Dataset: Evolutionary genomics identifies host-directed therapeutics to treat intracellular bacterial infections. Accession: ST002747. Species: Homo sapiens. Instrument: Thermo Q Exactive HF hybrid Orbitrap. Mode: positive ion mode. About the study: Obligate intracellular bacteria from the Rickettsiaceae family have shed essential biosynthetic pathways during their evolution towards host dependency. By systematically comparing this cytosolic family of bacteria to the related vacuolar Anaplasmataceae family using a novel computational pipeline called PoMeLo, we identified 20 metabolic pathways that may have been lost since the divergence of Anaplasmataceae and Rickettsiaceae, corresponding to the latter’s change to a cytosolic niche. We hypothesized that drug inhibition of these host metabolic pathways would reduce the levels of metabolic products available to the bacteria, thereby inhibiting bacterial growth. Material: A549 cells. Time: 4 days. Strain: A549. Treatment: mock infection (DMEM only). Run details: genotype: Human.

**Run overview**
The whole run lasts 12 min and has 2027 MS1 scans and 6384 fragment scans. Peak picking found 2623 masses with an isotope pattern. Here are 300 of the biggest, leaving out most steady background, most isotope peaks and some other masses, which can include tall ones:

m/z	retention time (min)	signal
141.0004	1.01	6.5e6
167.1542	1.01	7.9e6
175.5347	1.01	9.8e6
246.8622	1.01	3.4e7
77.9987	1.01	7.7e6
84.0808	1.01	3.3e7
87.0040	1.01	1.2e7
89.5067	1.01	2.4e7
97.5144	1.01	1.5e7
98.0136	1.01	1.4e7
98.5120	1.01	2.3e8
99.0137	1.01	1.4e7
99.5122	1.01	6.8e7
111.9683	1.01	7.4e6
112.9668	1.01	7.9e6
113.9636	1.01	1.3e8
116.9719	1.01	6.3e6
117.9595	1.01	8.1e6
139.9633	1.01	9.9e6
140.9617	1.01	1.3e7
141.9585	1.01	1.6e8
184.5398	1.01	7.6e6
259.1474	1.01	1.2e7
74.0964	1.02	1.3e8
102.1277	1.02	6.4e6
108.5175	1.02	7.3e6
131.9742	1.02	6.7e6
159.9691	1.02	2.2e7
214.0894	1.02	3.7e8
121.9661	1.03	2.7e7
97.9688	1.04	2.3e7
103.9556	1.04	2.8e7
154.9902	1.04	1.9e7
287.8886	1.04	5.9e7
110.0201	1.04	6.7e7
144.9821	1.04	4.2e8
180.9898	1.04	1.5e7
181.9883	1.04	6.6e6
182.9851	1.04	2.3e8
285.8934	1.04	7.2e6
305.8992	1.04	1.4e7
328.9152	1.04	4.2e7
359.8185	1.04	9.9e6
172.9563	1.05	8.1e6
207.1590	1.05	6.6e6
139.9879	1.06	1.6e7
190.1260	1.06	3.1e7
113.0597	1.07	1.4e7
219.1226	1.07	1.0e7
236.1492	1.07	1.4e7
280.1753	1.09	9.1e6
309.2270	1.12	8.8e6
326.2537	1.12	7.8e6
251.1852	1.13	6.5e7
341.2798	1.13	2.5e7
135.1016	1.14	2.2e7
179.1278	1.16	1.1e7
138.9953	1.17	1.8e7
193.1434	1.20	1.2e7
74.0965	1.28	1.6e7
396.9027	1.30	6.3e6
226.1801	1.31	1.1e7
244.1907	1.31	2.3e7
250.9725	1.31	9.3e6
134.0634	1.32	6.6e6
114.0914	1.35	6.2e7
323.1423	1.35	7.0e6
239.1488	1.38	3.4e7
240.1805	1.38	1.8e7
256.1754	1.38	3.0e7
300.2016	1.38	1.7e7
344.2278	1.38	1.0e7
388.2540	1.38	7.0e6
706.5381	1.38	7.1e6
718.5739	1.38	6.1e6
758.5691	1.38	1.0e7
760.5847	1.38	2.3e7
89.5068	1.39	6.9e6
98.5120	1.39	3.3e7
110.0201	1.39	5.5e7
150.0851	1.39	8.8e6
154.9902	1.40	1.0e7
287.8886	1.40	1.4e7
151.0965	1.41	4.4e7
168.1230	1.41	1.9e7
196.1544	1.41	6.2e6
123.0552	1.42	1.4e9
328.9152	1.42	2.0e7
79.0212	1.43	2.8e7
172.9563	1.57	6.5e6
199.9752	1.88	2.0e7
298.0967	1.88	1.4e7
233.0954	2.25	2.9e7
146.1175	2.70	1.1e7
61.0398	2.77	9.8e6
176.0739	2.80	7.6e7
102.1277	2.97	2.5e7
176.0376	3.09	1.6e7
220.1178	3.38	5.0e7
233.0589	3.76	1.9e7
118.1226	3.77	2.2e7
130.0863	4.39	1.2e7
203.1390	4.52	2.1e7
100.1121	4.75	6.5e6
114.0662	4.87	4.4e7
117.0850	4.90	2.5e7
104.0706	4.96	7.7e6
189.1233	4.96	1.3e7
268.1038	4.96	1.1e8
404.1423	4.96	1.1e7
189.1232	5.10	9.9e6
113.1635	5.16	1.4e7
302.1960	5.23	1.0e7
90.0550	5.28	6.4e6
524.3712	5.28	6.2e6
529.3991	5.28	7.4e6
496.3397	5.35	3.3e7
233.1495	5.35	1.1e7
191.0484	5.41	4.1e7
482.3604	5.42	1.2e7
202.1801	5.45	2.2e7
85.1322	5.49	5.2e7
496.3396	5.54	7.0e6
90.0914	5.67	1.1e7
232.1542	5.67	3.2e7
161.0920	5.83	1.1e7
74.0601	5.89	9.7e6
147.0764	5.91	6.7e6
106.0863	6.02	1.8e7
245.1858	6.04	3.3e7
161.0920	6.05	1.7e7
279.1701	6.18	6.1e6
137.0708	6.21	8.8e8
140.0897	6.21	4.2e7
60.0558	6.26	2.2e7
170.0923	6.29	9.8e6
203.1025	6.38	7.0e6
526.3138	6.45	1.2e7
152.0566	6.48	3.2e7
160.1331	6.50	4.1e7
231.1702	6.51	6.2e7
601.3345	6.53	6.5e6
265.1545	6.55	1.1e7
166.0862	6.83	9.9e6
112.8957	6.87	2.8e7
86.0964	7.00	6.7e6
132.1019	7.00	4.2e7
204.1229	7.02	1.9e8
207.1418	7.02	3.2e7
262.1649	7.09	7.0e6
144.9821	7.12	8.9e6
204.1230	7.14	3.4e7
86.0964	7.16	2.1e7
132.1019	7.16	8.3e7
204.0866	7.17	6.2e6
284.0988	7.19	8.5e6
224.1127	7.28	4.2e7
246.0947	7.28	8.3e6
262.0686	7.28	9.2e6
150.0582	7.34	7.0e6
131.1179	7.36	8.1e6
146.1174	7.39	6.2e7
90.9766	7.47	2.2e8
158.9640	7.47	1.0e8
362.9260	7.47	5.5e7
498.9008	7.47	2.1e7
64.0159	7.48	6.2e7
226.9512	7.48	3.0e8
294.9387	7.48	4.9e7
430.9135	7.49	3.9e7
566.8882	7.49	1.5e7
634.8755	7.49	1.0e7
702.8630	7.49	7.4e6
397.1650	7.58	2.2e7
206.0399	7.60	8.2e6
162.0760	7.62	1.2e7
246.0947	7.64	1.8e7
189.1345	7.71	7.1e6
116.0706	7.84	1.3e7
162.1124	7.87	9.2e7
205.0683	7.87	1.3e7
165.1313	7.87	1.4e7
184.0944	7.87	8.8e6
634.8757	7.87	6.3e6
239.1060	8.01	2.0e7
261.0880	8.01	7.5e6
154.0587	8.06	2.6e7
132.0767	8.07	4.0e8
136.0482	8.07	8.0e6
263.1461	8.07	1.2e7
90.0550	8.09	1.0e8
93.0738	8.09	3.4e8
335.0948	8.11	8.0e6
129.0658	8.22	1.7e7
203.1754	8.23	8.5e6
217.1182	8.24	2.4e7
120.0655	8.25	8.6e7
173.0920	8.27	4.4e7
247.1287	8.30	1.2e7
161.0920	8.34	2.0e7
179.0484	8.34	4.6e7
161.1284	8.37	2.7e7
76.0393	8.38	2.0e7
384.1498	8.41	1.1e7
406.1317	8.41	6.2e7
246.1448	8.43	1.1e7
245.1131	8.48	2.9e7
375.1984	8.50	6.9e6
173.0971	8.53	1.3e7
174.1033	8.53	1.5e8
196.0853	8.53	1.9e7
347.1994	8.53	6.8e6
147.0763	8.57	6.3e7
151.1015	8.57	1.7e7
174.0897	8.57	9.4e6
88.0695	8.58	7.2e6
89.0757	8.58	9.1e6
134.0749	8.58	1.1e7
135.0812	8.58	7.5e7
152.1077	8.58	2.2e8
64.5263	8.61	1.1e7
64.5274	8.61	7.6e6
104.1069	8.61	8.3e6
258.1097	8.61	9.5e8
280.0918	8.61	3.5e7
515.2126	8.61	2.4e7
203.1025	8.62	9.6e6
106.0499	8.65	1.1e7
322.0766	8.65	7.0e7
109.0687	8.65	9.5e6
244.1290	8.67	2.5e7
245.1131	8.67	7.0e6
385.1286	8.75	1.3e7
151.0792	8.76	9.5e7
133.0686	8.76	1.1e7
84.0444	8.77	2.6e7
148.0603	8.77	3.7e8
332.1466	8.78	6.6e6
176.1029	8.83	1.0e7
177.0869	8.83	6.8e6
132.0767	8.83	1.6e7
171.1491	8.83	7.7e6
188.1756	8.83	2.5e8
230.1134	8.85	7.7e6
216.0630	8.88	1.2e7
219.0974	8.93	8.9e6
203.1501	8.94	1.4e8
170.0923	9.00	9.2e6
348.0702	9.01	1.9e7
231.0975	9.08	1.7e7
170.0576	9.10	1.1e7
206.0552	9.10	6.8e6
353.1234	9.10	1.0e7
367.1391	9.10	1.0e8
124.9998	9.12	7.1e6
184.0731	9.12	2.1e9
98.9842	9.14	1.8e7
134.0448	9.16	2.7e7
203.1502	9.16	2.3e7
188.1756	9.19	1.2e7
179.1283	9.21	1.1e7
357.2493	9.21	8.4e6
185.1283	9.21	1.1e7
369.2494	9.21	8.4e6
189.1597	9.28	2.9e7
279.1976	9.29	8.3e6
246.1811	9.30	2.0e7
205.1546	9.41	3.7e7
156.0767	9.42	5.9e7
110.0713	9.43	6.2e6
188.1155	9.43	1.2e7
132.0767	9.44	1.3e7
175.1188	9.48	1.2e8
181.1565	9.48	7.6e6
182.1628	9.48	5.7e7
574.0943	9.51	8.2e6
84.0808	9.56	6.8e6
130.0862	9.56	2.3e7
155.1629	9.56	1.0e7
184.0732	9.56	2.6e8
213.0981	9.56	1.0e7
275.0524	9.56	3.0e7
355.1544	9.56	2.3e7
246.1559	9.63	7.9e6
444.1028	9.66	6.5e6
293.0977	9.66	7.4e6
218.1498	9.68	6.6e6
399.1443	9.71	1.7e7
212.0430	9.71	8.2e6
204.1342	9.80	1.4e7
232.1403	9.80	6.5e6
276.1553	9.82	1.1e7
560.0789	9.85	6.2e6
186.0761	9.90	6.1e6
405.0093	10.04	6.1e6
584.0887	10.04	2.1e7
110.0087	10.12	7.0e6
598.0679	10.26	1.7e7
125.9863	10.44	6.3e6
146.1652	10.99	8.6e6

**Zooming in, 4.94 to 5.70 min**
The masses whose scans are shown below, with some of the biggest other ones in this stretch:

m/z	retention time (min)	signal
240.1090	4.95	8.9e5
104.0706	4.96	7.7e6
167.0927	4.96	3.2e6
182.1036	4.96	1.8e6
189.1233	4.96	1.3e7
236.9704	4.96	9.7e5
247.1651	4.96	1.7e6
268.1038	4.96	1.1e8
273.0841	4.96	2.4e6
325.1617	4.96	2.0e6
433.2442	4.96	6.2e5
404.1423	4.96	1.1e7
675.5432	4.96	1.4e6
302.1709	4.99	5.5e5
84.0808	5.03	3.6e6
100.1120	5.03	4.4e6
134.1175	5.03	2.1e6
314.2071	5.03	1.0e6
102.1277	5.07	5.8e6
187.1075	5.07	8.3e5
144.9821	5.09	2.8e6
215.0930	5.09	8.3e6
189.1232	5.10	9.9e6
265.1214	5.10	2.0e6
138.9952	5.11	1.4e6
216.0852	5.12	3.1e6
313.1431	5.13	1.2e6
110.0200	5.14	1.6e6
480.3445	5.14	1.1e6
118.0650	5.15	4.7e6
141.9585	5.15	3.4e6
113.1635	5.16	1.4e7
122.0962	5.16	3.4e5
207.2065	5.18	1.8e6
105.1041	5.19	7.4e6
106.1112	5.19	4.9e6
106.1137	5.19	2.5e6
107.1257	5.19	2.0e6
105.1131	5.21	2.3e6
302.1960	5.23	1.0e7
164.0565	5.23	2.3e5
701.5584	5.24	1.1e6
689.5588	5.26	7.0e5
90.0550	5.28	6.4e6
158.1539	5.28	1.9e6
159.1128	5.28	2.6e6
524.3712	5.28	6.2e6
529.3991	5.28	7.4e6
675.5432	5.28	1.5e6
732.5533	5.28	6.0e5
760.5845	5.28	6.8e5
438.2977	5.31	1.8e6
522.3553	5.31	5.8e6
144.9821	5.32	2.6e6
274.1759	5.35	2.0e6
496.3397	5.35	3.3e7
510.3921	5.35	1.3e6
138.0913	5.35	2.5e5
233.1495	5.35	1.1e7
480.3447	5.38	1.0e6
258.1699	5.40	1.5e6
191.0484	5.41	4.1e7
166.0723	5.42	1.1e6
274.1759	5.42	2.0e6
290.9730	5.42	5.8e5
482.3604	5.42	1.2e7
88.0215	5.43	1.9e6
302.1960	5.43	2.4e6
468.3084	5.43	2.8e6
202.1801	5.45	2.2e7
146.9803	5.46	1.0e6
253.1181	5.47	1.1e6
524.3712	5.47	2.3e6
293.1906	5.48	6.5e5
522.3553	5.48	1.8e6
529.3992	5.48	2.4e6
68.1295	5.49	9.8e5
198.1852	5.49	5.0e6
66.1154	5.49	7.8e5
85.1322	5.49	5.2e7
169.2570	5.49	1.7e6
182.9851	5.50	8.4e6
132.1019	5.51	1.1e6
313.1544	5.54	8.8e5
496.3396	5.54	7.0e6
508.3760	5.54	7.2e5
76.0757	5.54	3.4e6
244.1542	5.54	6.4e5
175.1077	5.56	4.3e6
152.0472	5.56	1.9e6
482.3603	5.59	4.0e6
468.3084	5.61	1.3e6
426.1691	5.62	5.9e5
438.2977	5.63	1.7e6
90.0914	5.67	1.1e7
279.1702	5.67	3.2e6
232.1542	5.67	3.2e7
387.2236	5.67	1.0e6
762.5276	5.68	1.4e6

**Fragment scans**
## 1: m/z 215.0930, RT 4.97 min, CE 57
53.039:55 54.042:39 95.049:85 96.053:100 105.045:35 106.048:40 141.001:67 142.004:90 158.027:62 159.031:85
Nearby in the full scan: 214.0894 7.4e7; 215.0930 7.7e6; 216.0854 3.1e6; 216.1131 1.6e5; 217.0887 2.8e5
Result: Mass differences fit C4H8 to 159.031. By mass alone: 105.045 C6H5N2+, 95.049 C6H7O+, 53.039 C4H5+.

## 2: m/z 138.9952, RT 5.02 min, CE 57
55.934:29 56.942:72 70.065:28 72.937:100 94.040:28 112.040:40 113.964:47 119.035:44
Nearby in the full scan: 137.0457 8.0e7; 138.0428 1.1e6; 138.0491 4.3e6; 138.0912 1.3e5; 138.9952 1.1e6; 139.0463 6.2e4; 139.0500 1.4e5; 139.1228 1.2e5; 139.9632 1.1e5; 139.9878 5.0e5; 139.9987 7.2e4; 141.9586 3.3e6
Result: Reads as inorganic or metal-containing ion. (p = 0.80)

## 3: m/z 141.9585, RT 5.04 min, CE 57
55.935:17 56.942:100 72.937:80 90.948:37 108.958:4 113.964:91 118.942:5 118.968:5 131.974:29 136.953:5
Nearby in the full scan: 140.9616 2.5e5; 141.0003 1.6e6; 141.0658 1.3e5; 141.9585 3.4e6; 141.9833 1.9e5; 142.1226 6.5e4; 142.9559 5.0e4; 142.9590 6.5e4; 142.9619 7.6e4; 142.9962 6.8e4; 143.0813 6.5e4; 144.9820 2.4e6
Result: Reads as inorganic or metal-containing ion. (p = 0.80)

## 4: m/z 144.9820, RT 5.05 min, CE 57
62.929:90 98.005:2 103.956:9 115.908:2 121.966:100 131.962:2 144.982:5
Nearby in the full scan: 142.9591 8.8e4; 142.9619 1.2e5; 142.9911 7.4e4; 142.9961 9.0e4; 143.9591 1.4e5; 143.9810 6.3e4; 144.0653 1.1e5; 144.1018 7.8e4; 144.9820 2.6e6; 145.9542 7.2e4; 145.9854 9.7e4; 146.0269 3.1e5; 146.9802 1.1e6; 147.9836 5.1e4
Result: Reads as inorganic or metal-containing ion. (p = 0.80)

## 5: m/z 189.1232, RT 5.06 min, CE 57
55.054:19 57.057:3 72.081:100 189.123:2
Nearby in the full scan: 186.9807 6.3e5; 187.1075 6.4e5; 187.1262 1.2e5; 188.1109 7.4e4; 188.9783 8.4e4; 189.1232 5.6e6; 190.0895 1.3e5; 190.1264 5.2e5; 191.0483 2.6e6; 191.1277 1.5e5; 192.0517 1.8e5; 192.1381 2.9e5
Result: Tentatively Val-L-Ala, CC(NC(=O)C(N)C(C)C)C(=O)O or a related isomer (C8H16N2O3, [M+H]+). (p = 0.59).
Annotated peaks:
  m/z 55.054 C4H7+ (C4H10N2O3 lost)
  m/z 72.081 C4H10N+ (C4H7NO3 lost)
  m/z 189.123 C8H17N2O3+ precursor

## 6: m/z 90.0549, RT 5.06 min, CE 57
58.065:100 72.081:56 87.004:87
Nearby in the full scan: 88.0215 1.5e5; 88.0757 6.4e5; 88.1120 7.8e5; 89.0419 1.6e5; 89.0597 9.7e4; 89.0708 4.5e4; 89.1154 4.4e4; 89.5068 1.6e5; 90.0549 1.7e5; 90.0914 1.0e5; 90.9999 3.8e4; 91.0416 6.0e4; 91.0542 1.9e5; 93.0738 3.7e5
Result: Ion formula C3H8NO2+; adduct and structure open.

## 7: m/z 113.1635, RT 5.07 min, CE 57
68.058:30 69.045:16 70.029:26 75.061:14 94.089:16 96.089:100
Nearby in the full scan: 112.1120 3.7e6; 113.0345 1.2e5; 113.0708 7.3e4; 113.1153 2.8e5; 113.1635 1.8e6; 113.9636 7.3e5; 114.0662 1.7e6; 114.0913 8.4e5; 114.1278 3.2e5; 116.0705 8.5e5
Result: Not annotated.

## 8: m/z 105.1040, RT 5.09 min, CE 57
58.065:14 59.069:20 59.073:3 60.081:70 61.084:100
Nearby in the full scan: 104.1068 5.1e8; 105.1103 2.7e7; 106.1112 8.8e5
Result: By mass alone: 60.081 C3H10N+, 58.065 C3H8N+. The spectrum may be mixed.

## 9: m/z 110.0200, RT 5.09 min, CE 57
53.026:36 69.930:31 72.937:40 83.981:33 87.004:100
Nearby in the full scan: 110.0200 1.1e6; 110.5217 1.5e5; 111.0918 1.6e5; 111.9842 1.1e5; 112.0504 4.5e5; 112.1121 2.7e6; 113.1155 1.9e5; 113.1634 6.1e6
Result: Reads as inorganic or metal-containing ion. This scan alone may not settle the call. (p = 0.90)

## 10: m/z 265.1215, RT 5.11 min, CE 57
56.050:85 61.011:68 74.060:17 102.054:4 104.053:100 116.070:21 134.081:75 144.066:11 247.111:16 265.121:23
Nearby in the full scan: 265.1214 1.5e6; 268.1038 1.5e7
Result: C10H21N2O4S+; most likely C10H20N2O4S as [M+H]+. No structure assigned. (p = 0.98). Likely class: Carboxylic acids and derivatives.
Ranked candidates for C10H20N2O4S [M+H]+:
  COC(=O)C(NC(=O)C(N)CCSC)C(C)O (in silico), p=16%
  other, p=84%
Annotated peaks:
  m/z 56.050 C3H6N+
  m/z 61.011 C2H5S+
  m/z 74.060 C3H8NO+ (C7H13NO3S lost)
  m/z 104.053 C4H10NS+ (C6H11NO4 lost)
  m/z 116.070 C5H10NO2+ (C5H11NO2S lost)
  m/z 134.081 C5H12NO3+ (C5H9NOS lost)
  m/z 144.066 C6H10NO3+ (C4H11NOS lost)
  m/z 247.111 C10H19N2O3S+ (H2O lost)
  m/z 265.121 C10H21N2O4S+ precursor

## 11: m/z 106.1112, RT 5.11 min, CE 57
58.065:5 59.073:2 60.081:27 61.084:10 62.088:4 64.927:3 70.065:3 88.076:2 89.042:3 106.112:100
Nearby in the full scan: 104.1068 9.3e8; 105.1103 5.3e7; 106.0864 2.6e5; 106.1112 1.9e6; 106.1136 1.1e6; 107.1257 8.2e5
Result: By mass alone: 60.081 C3H10N+.

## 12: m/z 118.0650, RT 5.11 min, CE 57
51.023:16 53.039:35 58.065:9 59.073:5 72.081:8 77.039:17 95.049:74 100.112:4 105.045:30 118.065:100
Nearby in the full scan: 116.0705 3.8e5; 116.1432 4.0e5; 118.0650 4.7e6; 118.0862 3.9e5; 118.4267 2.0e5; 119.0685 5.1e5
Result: Ion formula C8H8N+; adduct and structure open.

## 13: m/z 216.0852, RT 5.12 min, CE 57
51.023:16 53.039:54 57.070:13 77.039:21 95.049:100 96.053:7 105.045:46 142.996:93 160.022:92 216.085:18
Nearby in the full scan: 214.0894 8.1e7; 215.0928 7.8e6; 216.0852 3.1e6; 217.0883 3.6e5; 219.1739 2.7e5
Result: Mass differences fit C4H8 to 160.022. By mass alone: 105.045 C6H5N2+, 95.049 C6H7O+, 77.039 C6H5+, 57.070 C4H9+, 53.039 C4H5+, 51.023 C4H3+.

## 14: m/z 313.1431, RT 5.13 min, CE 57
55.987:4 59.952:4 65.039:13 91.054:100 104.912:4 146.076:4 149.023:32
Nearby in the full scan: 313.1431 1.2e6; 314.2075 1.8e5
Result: Ion formula C19H21O4+; adduct and structure open. (p = 1.00). Likely class: Benzene and substituted derivatives.
Annotated peaks:
  m/z 65.039 C5H5+
  m/z 91.054 C7H7+
  m/z 149.023 C8H5O3+ (C11H16O lost)

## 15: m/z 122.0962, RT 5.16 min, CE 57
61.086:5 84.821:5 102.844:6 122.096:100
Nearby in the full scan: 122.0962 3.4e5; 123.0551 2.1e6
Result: Ion formula C8H12N+; adduct and structure open. This scan alone may not settle the call.

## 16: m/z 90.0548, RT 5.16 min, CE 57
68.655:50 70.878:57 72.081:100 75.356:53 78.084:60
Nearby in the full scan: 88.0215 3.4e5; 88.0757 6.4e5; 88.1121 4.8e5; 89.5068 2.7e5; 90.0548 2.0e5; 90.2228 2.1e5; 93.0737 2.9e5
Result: Ion formula probably C3H8NO2+. Much of the strong signal is not assigned to this ion. The spectrum may be mixed.

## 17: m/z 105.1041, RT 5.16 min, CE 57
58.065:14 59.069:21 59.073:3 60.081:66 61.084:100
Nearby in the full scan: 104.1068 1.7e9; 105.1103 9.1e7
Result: By mass alone: 60.081 C3H10N+, 58.065 C3H8N+. The spectrum may be mixed.

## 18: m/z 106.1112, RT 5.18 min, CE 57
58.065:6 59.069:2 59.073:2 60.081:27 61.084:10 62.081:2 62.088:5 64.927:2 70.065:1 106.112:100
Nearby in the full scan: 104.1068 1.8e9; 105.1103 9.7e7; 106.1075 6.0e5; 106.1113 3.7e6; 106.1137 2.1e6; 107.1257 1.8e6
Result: By mass alone: 60.081 C3H10N+.

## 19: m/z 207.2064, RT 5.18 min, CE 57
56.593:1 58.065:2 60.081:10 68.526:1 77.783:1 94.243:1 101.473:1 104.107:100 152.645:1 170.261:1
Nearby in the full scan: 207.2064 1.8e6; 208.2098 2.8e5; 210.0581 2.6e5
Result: Ion formula probably C10H27N2O2+. (p = 0.66).
Annotated peaks:
  m/z 60.081 C3H10N+ (C7H17NO2 lost)
  m/z 104.107 C5H14NO+ (C5H13NO lost)

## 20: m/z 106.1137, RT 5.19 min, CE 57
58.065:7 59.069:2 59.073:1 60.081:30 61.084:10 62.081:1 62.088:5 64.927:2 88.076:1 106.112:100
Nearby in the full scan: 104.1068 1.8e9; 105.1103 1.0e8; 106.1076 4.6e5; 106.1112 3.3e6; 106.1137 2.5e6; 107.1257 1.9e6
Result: Likely Choline, C[N+](C)(C)CCO (C5H14NO, [M]+). (p = 0.87) Likely class: Organonitrogen compounds. What was isolated is the M+2 isotope of that ion.

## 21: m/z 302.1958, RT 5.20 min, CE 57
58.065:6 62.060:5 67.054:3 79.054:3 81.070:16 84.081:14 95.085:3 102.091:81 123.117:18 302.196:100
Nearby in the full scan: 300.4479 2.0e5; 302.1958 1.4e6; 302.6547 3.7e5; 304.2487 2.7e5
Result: Tentatively CC1(C)CC(OC(=O)CCC(=O)O)CC(C)(C)N1CCO (C15H27NO5, [M+H]+). (p = 0.63).
Ranked candidates for C15H27NO5 [M+H]+:
  CC1(C)CC(OC(=O)CCC(=O)O)CC(C)(C)N1CCO, p=63%
  CC1(C)CC(O)CC(C)(C)N1CCOC(=O)CCC(=O)O, p=5%
  CCON1C(C)(C)CC(OC(=O)CCC(=O)O)CC1(C)C, p=4%
  CC(O)N1C(C)(C)CC(OC(=O)CCC(=O)O)CC1(C)C, p=3%
  other, p=25%
Annotated peaks:
  m/z 58.065 C3H8N+
  m/z 62.060 C2H8NO+
  m/z 81.070 C6H9+
  m/z 84.081 C5H10N+
  m/z 102.091 C5H12NO+
  m/z 123.117 C9H15+ (C6H13NO5 lost)
  m/z 302.196 C15H28NO5+ precursor

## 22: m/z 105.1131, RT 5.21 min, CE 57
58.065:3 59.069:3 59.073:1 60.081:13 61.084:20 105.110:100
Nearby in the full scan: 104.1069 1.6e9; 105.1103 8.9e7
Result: By mass alone: 60.081 C3H10N+, 58.065 C3H8N+.

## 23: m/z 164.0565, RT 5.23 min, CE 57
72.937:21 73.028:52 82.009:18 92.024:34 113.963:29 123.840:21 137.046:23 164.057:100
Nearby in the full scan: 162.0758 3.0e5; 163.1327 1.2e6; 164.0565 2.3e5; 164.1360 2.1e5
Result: Ion formula probably C6H6N5O+.

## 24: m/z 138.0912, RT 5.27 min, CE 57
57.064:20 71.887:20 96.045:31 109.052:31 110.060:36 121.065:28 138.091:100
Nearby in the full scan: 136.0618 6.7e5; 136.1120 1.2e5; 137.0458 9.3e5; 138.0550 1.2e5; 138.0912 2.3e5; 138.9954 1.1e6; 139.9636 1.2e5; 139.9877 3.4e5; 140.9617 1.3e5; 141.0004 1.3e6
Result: C8H12NO+; most likely C8H11NO as [M+H]+. No structure assigned. (p = 0.90).
Annotated peaks:
  m/z 96.045 C5H6NO+ (C3H6 lost)
  m/z 109.052 C6H7NO+•
  m/z 110.060 C6H8NO+ (C2H4 lost)
  m/z 121.065 C8H9O+ (NH3 lost)
  m/z 138.091 C8H12NO+ precursor

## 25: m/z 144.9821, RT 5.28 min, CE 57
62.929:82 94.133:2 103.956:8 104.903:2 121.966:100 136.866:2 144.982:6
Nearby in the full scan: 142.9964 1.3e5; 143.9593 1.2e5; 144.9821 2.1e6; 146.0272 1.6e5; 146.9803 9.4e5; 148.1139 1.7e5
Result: Reads as inorganic or metal-containing ion. (p = 0.80)

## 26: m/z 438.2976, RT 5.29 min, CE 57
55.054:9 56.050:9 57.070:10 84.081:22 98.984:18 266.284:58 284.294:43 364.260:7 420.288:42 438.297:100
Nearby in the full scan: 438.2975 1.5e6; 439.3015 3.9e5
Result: C21H45NO6P+; most likely C21H44NO6P as [M+H]+. No structure assigned. (p = 0.95). Likely class: Glycerophospholipids.
Ranked candidates for C21H44NO6P [M+H]+:
  CCCCCCCCCCCCCCC=CNCCOP(=O)(O)OCC(O)CO (in silico), p=6%
  CCCCCCCCCCCCCCC=COCC(CO)OP(=O)(O)OCCN, p=5%
  other, p=89%
Annotated peaks:
  m/z 55.054 C4H7+
  m/z 56.050 C3H6N+
  m/z 57.070 C4H9+
  m/z 84.081 C5H10N+
  m/z 98.984 H4O4P+
  m/z 266.284 C18H36N+ (C3H9O6P lost)
  m/z 284.294 C18H38NO+ (C3H7O5P lost)
  m/z 364.260 C18H39NO4P+ (C3H6O2 lost)
  m/z 420.288 C21H43NO5P+ (H2O lost)
  m/z 438.297 C21H45NO6P+ precursor

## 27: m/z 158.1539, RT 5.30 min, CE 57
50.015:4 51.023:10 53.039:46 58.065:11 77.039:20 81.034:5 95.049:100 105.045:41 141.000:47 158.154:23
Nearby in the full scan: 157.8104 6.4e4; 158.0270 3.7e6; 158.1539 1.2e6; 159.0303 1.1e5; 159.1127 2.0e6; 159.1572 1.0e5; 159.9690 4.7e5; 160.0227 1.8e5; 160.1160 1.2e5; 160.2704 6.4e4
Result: Ion formula probably C9H20NO+. The call may need more than this one scan. Much of the strong signal is not assigned to this ion. The spectrum may be mixed.

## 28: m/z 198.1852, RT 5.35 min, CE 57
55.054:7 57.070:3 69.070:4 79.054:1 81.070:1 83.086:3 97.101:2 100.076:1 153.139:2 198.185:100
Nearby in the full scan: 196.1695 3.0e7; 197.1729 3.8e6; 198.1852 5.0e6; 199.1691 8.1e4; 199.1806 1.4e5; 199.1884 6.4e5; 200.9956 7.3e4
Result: [M+H]+ of Azacyclotridecan-2-one (C12H23NO); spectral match. C1CCCCCCCCNC(=O)CC1 The spectrum does not separate it from N-Octyl-2-pyrrolidone (CCCCCCCCN1CCCC1=O).
Annotated peaks:
  m/z 55.054 C4H7+ (C8H17NO lost)
  m/z 57.070 C4H9+ (C8H15NO lost)
  m/z 69.070 C5H9+ (C7H15NO lost)
  m/z 79.054 C6H7+
  m/z 81.070 C6H9+ (C6H15NO lost)
  m/z 83.086 C6H11+ (C6H13NO lost)
  m/z 97.101 C7H13+ (C5H11NO lost)
  m/z 100.076 C5H10NO+ (C7H14 lost)
  m/z 198.185 C12H24NO+ precursor

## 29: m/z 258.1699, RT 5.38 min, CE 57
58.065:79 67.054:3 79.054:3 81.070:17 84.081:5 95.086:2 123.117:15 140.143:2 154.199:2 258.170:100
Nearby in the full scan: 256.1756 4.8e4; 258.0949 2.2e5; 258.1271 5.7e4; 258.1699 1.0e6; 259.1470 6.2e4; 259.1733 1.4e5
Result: Ion formula C13H24NO4+; adduct and structure open. (p = 1.00).
Annotated peaks:
  m/z 58.065 C3H8N+
  m/z 81.070 C6H9+ (C7H15NO4 lost)
  m/z 84.081 C5H10N+ (C8H14O4 lost)
  m/z 123.117 C9H15+ (C4H9NO4 lost)
  m/z 258.170 C13H24NO4+ precursor

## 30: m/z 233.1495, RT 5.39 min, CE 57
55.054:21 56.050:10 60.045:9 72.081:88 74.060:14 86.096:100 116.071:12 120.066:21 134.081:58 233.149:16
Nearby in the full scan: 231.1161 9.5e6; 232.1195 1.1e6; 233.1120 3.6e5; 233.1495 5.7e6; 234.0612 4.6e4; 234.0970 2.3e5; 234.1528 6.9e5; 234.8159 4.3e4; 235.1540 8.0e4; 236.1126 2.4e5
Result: C10H21N2O4+; most likely C10H20N2O4 as [M+H]+. No structure assigned. (p = 0.94). Likely class: Carboxylic acids and derivatives.
Ranked candidates for C10H20N2O4 [M+H]+:
  COC(=O)C(NC(=O)C(N)C(C)C)C(C)O (in silico), p=20%
  other, p=80%
Annotated peaks:
  m/z 55.054 C4H7+ (C6H14N2O4 lost)
  m/z 56.050 C3H6N+ (C7H15NO4 lost)
  m/z 60.045 C2H6NO+ (C8H15NO3 lost)
  m/z 72.081 C4H10N+ (C6H11NO4 lost)
  m/z 74.060 C3H8NO+ (C7H13NO3 lost)
  m/z 86.096 C5H12N+ (C5H9NO4 lost)
  m/z 116.071 C5H10NO2+ (C5H11NO2 lost)
  m/z 120.066 C4H10NO3+ (C6H11NO lost)
  m/z 134.081 C5H12NO3+ (C5H9NO lost)
  m/z 233.149 C10H21N2O4+ precursor

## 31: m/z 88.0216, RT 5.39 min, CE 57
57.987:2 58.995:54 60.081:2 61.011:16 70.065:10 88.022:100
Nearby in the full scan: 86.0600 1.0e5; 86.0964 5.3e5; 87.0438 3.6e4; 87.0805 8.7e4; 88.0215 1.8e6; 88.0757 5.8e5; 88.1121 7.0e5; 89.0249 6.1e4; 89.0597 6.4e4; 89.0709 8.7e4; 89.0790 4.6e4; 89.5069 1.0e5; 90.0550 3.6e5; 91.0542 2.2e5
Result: Ion formula C3H6NS+; adduct and structure open. May be an in-source fragment. (p = 1.00).
Annotated peaks:
  m/z 58.995 C2H3S+ (CH3N lost)
  m/z 61.011 C2H5S+ (HCN lost)
  m/z 88.022 C3H6NS+ precursor

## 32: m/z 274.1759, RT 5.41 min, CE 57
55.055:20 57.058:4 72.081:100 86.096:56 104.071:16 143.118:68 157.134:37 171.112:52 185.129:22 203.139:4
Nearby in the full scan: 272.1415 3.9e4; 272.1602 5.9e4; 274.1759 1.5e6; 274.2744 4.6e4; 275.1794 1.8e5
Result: C12H24N3O4+; most likely C12H23N3O4 as [M+H]+. No structure assigned. (p = 0.99). Likely class: Polypeptides.
Annotated peaks:
  m/z 55.055 C4H7+
  m/z 72.081 C4H10N+
  m/z 86.096 C5H12N+ (C7H12N2O4 lost)
  m/z 104.071 C4H10NO2+ (C8H14N2O2 lost)
  m/z 143.118 C7H15N2O+ (C5H9NO3 lost)
  m/z 157.134 C8H17N2O+ (C4H7NO3 lost)
  m/z 171.112 C8H15N2O2+ (C4H9NO2 lost)
  m/z 185.129 C9H17N2O2+ (C3H7NO2 lost)
  m/z 203.139 C9H19N2O3+ (C3H5NO lost)

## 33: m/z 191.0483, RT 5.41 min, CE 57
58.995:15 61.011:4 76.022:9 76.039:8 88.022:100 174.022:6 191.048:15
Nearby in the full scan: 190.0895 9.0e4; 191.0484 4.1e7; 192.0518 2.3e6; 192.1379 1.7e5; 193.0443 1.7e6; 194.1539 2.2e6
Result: C6H11N2O3S+; most likely C6H10N2O3S as [M+H]+. No structure assigned. (p = 1.00). Likely class: Carboxylic acids and derivatives.
Ranked candidates for C6H10N2O3S [M+H]+:
  2-[[(4R)-1,3-thiazolidine-4-carbonyl]amino]acetic acid, O=C(O)CNC(=O)C1CSCN1 (in silico), p=19%
  other, p=81%
Annotated peaks:
  m/z 58.995 C2H3S+ (C4H8N2O3 lost)
  m/z 76.022 C2H6NS+ (C4H5NO3 lost)
  m/z 76.039 C2H6NO2+ (C4H5NOS lost)
  m/z 88.022 C3H6NS+ (C3H5NO3 lost)
  m/z 174.022 C6H8NO3S+ (NH3 lost)
  m/z 191.048 C6H11N2O3S+ precursor

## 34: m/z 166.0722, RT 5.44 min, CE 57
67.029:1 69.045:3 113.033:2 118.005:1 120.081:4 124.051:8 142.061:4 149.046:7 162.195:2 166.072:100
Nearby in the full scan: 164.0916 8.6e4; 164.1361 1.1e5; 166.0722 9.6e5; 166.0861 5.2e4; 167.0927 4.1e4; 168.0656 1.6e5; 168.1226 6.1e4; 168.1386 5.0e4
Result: Tentatively 7-MeG, Cn1cnc2nc(N)nc(O)c21 (C6H7N5O, [M+H]+). (p = 0.65). Likely class: Imidazopyrimidines.
Ranked candidates for C6H7N5O [M+H]+:
  7-MeG, Cn1cnc2nc(N)nc(O)c21, p=65%
  9-Methylguanine, Cn1cnc2c(O)nc(N)nc21, p=6%
  other, p=29%
Annotated peaks:
  m/z 67.029 C3H3N2+ (C3H5N3O lost)
  m/z 69.045 C3H5N2+ (C3H3N3O lost)
  m/z 124.051 C5H6N3O+ (CH2N2 lost)
  m/z 149.046 C6H5N4O+ (NH3 lost)
  m/z 166.072 C6H8N5O+ precursor

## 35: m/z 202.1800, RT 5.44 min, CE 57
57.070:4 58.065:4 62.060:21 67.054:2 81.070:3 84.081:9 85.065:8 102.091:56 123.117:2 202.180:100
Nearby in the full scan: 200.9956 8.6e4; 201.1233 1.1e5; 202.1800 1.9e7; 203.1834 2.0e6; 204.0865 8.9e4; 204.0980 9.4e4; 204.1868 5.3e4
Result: [M+H]+, C11H23NO2, CC1(C)CC(O)CC(C)(C)N1CCO, 4-Hydroxy-1-(2-hydroxyethyl)-2,2,6,6-tetramethylpiperidine [level 2] A positional isomer or stereoisomer could give the same spectrum.
Annotated peaks:
  m/z 57.070 C4H9+ (C7H15NO2 lost)
  m/z 58.065 C3H8N+ (C8H16O2 lost)
  m/z 62.060 C2H8NO+ (C9H16O lost)
  m/z 67.054 C5H7+
  m/z 81.070 C6H9+
  m/z 84.081 C5H10N+ tetrahydropyridinium (piperidine type)
  m/z 85.065 C5H9O+ (C6H15NO lost)
  m/z 102.091 C5H12NO+ (C6H12O lost)
  m/z 123.117 C9H15+
  m/z 202.180 C11H24NO2+ precursor

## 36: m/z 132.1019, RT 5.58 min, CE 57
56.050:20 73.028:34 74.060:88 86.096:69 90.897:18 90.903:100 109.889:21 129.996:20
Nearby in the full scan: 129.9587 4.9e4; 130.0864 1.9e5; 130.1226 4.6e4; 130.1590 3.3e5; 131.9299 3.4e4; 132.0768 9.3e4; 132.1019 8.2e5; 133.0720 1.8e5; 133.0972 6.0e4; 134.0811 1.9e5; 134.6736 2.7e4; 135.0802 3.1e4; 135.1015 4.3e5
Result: C6H14NO2+; most likely C6H13NO2 as [M+H]+. No structure assigned. (p = 0.92).
Ranked candidates for C6H13NO2 [M+H]+:
  Isoleucine, CCC(C)C(N)C(=O)O, p=15%
  other, p=85%
Annotated peaks:
  m/z 56.050 C3H6N+ (C3H8O2 lost)
  m/z 73.028 C3H5O2+ (C3H9N lost)
  m/z 74.060 C3H8NO+ (C3H6O lost)
  m/z 86.096 C5H12N+ (CH2O2 lost)

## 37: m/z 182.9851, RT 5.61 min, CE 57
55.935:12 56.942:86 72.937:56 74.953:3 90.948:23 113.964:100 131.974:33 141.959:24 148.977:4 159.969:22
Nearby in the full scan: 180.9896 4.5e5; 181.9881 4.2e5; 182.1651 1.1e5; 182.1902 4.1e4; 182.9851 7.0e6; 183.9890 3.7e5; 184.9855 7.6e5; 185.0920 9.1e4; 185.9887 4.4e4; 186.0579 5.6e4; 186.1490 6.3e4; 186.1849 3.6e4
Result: Reads as inorganic or metal-containing ion. (p = 0.80)

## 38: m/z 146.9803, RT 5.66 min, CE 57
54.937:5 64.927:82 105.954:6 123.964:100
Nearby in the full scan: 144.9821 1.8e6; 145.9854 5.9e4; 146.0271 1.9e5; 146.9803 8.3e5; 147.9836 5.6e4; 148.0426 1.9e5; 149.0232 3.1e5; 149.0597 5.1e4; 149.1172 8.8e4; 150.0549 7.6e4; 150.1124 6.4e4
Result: Reads as inorganic or metal-containing ion. (p = 0.80)

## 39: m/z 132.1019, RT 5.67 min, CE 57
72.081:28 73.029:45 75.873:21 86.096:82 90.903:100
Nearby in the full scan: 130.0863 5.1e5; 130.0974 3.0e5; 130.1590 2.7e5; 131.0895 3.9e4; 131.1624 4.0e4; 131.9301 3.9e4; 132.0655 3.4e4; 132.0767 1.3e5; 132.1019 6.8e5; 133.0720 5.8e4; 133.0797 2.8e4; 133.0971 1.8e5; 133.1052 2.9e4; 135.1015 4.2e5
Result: C6H14NO2+; most likely C6H13NO2 as [M+H]+. No structure assigned. (p = 0.81). Likely class: Carboxylic acids and derivatives.
Ranked candidates for C6H13NO2 [M+H]+:
  Leucine, CC(C)CC(N)C(=O)O, p=11%
  Isoleucine, CCC(C)C(N)C(=O)O, p=3%
  other, p=86%
Annotated peaks:
  m/z 72.081 C4H10N+ (C2H4O2 lost)
  m/z 73.029 C3H5O2+ (C3H9N lost)
  m/z 86.096 C5H12N+ (CH2O2 lost)

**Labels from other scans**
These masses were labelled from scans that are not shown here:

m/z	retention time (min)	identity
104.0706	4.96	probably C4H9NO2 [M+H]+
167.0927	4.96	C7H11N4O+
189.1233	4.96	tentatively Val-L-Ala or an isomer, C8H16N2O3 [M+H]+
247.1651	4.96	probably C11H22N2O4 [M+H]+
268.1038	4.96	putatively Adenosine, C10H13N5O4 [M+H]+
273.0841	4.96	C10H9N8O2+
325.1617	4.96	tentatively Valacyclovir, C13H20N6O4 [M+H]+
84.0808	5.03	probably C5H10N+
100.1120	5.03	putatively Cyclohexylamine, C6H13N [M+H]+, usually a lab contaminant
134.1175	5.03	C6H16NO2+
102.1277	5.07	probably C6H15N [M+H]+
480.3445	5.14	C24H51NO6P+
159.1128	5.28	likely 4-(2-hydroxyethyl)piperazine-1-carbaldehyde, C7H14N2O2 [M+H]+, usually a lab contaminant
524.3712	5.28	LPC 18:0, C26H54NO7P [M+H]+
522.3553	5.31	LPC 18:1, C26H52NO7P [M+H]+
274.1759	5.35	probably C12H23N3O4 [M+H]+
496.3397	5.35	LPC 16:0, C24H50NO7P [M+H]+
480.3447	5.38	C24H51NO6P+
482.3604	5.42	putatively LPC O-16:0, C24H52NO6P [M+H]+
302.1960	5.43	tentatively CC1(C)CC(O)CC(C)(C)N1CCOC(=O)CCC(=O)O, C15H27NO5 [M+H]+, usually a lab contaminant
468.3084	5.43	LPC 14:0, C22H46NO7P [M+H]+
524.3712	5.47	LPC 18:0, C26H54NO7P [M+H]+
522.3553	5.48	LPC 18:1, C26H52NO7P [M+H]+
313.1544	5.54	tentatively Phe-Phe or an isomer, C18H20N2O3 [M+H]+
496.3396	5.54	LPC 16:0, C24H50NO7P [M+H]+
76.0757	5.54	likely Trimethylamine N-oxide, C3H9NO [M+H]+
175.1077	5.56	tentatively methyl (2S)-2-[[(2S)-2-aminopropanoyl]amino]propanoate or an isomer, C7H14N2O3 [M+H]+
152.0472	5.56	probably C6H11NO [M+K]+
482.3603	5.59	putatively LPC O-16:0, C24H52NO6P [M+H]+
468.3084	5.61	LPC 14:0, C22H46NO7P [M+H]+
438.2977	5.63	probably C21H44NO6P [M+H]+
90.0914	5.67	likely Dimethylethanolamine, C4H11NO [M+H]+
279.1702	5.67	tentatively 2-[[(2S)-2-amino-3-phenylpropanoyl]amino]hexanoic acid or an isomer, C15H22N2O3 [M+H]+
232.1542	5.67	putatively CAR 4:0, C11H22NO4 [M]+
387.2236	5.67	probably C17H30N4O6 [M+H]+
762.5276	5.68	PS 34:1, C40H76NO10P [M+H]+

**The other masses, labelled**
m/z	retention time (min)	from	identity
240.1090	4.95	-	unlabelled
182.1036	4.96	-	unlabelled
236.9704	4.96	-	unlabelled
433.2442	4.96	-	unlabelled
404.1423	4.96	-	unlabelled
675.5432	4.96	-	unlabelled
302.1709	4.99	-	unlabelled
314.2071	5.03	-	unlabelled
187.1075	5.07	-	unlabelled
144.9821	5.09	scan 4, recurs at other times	probably an inorganic or metal-containing ion (perhaps background, or a peak's tail)
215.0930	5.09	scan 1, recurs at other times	unlabelled (perhaps background, or a peak's tail)
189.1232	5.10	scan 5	tentatively Val-L-Ala or an isomer, C8H16N2O3 [M+H]+
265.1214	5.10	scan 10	probably C10H20N2O4S [M+H]+
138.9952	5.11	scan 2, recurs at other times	probably an inorganic or metal-containing ion (perhaps background, or a peak's tail)
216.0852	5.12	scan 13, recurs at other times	unlabelled (perhaps background, or a peak's tail)
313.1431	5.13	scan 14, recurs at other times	C19H21O4+ (perhaps background, or a peak's tail)
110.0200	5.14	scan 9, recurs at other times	probably an inorganic or metal-containing ion (perhaps background, or a peak's tail)
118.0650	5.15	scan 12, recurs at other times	probably C8H8N+ (perhaps background, or a peak's tail)
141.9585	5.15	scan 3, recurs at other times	probably an inorganic or metal-containing ion (perhaps background, or a peak's tail)
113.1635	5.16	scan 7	unlabelled
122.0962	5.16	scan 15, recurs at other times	probably C8H12N+ (perhaps background, or a peak's tail)
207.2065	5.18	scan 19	tentatively C10H27N2O2+
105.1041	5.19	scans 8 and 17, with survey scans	probably an isotope peak of 104.1068
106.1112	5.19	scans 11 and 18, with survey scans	probably an isotope peak of 104.1068
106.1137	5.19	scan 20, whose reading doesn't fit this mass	unlabelled
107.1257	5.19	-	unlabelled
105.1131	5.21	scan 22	unlabelled
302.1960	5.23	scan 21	tentatively CC1(C)CC(OC(=O)CCC(=O)O)CC(C)(C)N1CCO, C15H27NO5 [M+H]+, usually a lab contaminant
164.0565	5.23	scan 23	tentatively C6H6N5O+
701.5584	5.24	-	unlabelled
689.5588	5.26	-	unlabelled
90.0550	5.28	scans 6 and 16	probably C3H8NO2+
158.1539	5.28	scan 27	tentatively C9H20NO+ (the spectrum may be mixed)
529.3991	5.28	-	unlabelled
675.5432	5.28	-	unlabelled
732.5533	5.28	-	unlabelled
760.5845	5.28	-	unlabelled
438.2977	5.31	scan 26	probably C21H44NO6P [M+H]+
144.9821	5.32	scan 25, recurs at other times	probably an inorganic or metal-containing ion (perhaps background, or a peak's tail)
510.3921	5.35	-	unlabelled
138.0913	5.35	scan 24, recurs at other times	probably C8H11NO [M+H]+ (perhaps background, or a peak's tail)
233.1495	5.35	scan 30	probably C10H20N2O4 [M+H]+
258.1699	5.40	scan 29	C13H24NO4+
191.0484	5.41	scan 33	probably C6H10N2O3S [M+H]+
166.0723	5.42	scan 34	tentatively 7-MeG, C6H7N5O [M+H]+
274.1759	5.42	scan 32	probably C12H23N3O4 [M+H]+
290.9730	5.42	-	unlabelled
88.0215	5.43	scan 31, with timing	C3H6NS+, probably an in-source fragment of the molecule that gives 191.0484 (C6H10N2O3S)
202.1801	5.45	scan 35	putatively 4-Hydroxy-1-(2-hydroxyethyl)-2,2,6,6-tetramethylpiperidine, C11H23NO2 [M+H]+, usually a lab contaminant
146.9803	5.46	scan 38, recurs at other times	probably an inorganic or metal-containing ion (perhaps background, or a peak's tail)
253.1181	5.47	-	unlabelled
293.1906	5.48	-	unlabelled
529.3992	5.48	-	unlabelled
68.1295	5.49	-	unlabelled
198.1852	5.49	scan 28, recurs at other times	putatively Azacyclotridecan-2-one or an isomer, C12H23NO [M+H]+, usually a lab contaminant (perhaps background, or a peak's tail)
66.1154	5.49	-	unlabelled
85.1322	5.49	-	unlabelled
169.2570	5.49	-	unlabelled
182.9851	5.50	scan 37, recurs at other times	probably an inorganic or metal-containing ion (perhaps background, or a peak's tail)
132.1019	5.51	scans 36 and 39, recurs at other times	probably C6H13NO2 [M+H]+ (perhaps background, or a peak's tail)
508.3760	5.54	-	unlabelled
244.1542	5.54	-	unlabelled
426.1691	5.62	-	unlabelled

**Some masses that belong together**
- At 5.41 min, 2 masses probably come from one molecule, C6H10N2O3S: 191.0484 [M+H]+ and 88.0215 fragment.